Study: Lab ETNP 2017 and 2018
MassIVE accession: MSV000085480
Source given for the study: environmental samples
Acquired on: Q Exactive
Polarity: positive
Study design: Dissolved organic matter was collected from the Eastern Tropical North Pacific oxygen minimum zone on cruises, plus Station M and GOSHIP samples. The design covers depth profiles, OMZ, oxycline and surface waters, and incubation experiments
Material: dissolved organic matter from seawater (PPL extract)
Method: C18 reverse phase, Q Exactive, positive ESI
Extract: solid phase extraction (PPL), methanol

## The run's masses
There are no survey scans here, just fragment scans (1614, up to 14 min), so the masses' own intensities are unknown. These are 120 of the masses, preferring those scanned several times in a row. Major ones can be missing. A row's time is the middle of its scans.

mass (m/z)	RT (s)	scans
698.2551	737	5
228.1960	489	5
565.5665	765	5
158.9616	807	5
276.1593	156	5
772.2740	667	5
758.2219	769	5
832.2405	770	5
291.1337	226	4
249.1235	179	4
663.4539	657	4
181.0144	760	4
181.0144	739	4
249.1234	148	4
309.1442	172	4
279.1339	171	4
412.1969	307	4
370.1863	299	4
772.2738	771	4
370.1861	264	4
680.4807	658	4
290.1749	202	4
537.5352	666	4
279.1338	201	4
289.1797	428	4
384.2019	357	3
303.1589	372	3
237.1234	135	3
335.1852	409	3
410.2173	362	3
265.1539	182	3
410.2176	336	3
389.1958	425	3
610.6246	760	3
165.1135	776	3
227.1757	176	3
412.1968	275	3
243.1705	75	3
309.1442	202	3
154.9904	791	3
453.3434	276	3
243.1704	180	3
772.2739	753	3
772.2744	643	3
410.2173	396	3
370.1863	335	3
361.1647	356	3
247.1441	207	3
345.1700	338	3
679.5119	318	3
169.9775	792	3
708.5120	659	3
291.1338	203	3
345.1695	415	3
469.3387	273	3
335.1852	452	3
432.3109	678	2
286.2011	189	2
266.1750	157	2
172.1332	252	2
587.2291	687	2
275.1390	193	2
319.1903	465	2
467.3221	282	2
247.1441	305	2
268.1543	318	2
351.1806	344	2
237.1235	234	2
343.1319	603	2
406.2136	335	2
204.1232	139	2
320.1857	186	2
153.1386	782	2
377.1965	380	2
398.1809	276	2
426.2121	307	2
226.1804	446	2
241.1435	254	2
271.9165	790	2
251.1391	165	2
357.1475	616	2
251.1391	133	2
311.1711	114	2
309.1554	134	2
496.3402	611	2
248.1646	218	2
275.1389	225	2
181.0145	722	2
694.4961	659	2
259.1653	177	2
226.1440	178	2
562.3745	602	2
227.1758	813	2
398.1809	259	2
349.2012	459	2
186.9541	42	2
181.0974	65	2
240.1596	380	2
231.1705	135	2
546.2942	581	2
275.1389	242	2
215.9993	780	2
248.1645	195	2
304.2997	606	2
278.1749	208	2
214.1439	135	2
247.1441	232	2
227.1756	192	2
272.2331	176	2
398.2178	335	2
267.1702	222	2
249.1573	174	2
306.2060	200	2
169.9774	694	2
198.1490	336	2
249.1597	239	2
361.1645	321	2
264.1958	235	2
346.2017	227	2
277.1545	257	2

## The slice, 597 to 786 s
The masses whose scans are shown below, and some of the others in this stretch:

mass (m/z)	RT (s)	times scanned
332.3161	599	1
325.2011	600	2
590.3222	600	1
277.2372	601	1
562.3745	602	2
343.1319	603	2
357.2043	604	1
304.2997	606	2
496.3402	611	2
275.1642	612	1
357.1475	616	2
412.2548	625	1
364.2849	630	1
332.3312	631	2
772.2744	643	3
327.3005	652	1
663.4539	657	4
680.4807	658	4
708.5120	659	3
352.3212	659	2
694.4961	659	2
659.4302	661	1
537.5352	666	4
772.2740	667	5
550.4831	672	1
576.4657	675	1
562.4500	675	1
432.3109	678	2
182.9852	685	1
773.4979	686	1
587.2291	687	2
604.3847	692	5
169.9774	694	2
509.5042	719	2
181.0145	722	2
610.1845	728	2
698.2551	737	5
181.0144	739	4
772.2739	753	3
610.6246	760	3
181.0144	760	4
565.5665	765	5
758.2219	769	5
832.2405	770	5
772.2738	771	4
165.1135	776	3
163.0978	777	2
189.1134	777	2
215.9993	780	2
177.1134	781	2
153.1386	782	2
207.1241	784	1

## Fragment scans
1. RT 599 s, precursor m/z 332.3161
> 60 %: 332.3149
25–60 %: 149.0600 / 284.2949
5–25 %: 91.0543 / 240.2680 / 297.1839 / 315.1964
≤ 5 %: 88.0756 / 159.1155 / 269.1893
Best ion formula, uncertain: C19H42NO3+. (p = 0.68)

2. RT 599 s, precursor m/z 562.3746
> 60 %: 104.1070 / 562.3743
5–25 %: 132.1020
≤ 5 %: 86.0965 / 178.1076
[M+H]+ of C32H51NO7; a weak lead is LDGCC 22:6, CCC=CCC=CCC=CCC=CCC=CCC=CCCC(=O)OCC(O)COC(OCC[N+](C)(C)C)C(=O)[O-] or something close to it. (p = 0.67) Class: Glycerolipids.

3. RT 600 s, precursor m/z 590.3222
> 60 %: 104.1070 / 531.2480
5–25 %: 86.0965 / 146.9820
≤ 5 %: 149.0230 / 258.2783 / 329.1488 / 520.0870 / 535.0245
Tentatively the lipid LPC 22:6 (C30H50NO7P, [M+Na]+). (p = 0.60)

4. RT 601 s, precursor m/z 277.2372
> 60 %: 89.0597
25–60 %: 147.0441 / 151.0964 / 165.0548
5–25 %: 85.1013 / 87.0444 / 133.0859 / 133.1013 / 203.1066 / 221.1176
[M+H]+ of C15H32O4; best candidate, uncertain: 2-[2-(2-nonoxyethoxy)ethoxy]ethanol, CCCCCCCCCOCCOCCOCCO. (p = 0.62). Class: Organooxygen compounds.
Candidates for C15H32O4 [M+H]+, with the chance of each: 0.62 2-[2-(2-nonoxyethoxy)ethoxy]ethanol, CCCCCCCCCOCCOCCOCCO | 0.38 not listed

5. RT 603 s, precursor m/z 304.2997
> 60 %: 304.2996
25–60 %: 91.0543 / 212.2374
Benzododecinium, CCCCCCCCCCCC[N+](C)(C)Cc1ccccc1 or a close isomer (C21H38N, [M]+). (p = 0.97) Class: Benzene and substituted derivatives.

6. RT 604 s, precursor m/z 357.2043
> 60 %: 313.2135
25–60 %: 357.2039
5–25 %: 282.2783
C20H30NaO4+; most likely C20H30O4 as [M+Na]+. No structure assigned. (p = 0.79)

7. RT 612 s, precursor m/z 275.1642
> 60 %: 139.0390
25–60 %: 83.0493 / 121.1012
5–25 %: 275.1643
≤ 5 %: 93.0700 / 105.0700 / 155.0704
The ion is C17H23O3+. (p = 0.99)

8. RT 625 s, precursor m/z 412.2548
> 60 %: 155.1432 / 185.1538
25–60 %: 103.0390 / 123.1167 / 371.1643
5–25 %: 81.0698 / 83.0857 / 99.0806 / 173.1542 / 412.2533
C18H38NO9+; most likely C18H34O9 as [M+NH4]+. No structure assigned. (p = 0.95)

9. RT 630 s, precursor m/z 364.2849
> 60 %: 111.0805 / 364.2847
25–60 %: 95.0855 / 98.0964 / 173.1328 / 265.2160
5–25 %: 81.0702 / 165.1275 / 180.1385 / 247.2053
The ion is C22H38NO3+. (p = 0.99)

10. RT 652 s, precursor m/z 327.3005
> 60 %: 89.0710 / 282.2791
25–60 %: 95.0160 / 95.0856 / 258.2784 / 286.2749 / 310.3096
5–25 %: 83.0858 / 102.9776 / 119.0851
The ion is C19H39N2O2+. (p = 0.99) Class: Carboxylic acids and derivatives.

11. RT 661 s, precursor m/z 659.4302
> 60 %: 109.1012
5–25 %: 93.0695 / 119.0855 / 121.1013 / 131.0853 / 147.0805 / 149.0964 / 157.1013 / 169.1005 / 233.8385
Best structure, with high confidence: Fucoxanthin, CC(=O)OC1CC(C)(C)C(=C=CC(C)=CC=CC(C)=CC=CC=C(C)C=CC=C(C)C(=O)CC23OC2(C)CC(O)CC3(C)C)C(C)(O)C1 (C42H58O6, [M+H]+). (p = 0.90). Class: Prenol lipids.
Candidates for C42H58O6 [M+H]+, with the chance of each: 0.90 Fucoxanthin, CC(=O)OC1CC(C)(C)C(=C=CC(C)=CC=CC(C)=CC=CC=C(C)C=CC=C(C)C(=O)CC23OC2(C)CC(O)CC3(C)C)C(C)(O)C1 | 0.03 CC(=O)OC1CC(O)C(=C=C(C)C(C)=CC=CC(C)=CC=CC=C(C)C=CC=C(C)C(=O)CC23OC2(C)CC(O)CC3(C)C)C(C)(C)C1 | 0.07 not listed

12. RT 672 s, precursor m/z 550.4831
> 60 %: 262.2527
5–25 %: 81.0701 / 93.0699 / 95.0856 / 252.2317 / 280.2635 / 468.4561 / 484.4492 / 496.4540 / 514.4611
The ion is C34H64NO4+. (p = 1.00)

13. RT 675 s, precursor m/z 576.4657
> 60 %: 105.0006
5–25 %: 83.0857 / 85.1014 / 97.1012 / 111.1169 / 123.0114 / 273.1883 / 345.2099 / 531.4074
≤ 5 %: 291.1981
C32H66NO5S+; most likely C32H62O5S as [M+NH4]+. No structure assigned. (p = 0.95) Class: Carboxylic acids and derivatives.

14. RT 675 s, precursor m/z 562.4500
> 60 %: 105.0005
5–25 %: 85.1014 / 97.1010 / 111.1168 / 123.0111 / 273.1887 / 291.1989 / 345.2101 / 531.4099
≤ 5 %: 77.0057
Best ion formula, uncertain: C31H64NO5S+. (p = 0.84) Class: Carboxylic acids and derivatives.

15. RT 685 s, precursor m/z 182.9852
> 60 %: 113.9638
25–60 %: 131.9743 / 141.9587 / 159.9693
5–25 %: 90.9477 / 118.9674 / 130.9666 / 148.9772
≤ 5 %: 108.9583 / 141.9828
Probably not a sample metabolite as such: iron adduct ion, FeC5H7N2O2+. (p = 0.91)

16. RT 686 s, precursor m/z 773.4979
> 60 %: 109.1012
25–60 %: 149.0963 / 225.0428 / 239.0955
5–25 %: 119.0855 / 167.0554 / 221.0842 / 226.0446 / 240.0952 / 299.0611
Best ion formula, uncertain: C48H69O8+. (p = 0.52)

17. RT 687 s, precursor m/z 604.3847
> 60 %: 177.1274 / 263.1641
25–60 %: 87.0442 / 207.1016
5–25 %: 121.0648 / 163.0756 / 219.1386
Likely Cc1cc(CCC(=O)OCCOCCOCCOC(=O)CCc2cc(C)c(O)c(C(C)(C)C)c2)cc(C(C)(C)C)c1O (C34H50O8, [M+NH4]+). (p = 0.85). Class: Benzene and substituted derivatives.
Candidates for C34H50O8 [M+NH4]+, with the chance of each: 0.85 Cc1cc(CCC(=O)OCCOCCOCCOC(=O)CCc2cc(C)c(O)c(C(C)(C)C)c2)cc(C(C)(C)C)c1O | 0.15 not listed

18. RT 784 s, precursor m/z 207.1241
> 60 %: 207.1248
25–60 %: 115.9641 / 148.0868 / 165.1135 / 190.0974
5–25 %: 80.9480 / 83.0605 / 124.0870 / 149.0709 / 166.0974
The ion is C10H15N4O+. (p = 0.95)

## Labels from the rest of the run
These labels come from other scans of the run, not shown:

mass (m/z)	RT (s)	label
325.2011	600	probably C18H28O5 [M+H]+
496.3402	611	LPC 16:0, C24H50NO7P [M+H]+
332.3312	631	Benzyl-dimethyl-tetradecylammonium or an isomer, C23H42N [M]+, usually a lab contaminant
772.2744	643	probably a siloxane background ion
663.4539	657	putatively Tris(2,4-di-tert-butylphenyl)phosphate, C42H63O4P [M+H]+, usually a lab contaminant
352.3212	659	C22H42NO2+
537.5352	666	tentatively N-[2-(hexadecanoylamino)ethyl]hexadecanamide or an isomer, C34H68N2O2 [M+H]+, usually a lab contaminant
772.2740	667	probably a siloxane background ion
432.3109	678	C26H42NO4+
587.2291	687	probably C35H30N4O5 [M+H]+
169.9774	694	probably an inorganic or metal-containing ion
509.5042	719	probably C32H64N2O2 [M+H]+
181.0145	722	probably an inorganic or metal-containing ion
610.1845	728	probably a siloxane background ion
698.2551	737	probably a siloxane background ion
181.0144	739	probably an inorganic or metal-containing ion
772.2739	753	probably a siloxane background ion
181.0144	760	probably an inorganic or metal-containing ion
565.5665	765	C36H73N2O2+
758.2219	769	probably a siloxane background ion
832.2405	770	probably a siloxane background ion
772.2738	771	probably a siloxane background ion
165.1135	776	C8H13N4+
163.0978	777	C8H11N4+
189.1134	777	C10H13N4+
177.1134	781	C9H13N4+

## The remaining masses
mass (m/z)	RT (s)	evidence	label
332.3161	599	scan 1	tentatively C19H42NO3+
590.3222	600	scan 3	tentatively LPC 22:6, C30H50NO7P [M+Na]+
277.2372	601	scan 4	tentatively 2-[2-(2-nonoxyethoxy)ethoxy]ethanol, C15H32O4 [M+H]+, usually a lab contaminant
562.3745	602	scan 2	tentatively LDGCC 22:6 or an isomer, C32H51NO7 [M+H]+
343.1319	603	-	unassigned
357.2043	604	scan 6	probably C20H30O4 [M+Na]+
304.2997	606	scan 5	Benzododecinium or an isomer, C21H38N [M]+, usually a lab contaminant
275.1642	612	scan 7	C17H23O3+
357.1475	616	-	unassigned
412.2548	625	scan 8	probably C18H34O9 [M+NH4]+
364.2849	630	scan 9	C22H38NO3+
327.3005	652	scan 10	C19H39N2O2+
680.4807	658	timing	probably [M+NH4]+ of the molecule that gives 663.4539 (putatively Tris(2,4-di-tert-butylphenyl)phosphate), usually a lab contaminant
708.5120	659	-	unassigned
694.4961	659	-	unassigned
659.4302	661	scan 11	Fucoxanthin, C42H58O6 [M+H]+
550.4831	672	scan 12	C34H64NO4+
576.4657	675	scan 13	probably C32H62O5S [M+NH4]+
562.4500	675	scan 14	tentatively C31H64NO5S+
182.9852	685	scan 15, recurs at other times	probably an iron adduct ion (perhaps background, or a peak's tail)
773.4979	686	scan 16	tentatively C48H69O8+
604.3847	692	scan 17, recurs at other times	likely Cc1cc(CCC(=O)OCCOCCOCCOC(=O)CCc2cc(C)c(O)c(C(C)(C)C)c2)cc(C(C)(C)C)c1O, C34H50O8 [M+NH4]+, usually a lab contaminant (perhaps background, or a peak's tail)
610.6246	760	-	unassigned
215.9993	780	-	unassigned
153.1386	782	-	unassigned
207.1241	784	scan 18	C10H15N4O+

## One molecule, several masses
- At 657 s, 2 masses probably come from one molecule, putatively Tris(2,4-di-tert-butylphenyl)phosphate (C42H63O4P), usually a lab contaminant: 663.4539 [M+H]+ and 680.4807 [M+NH4]+.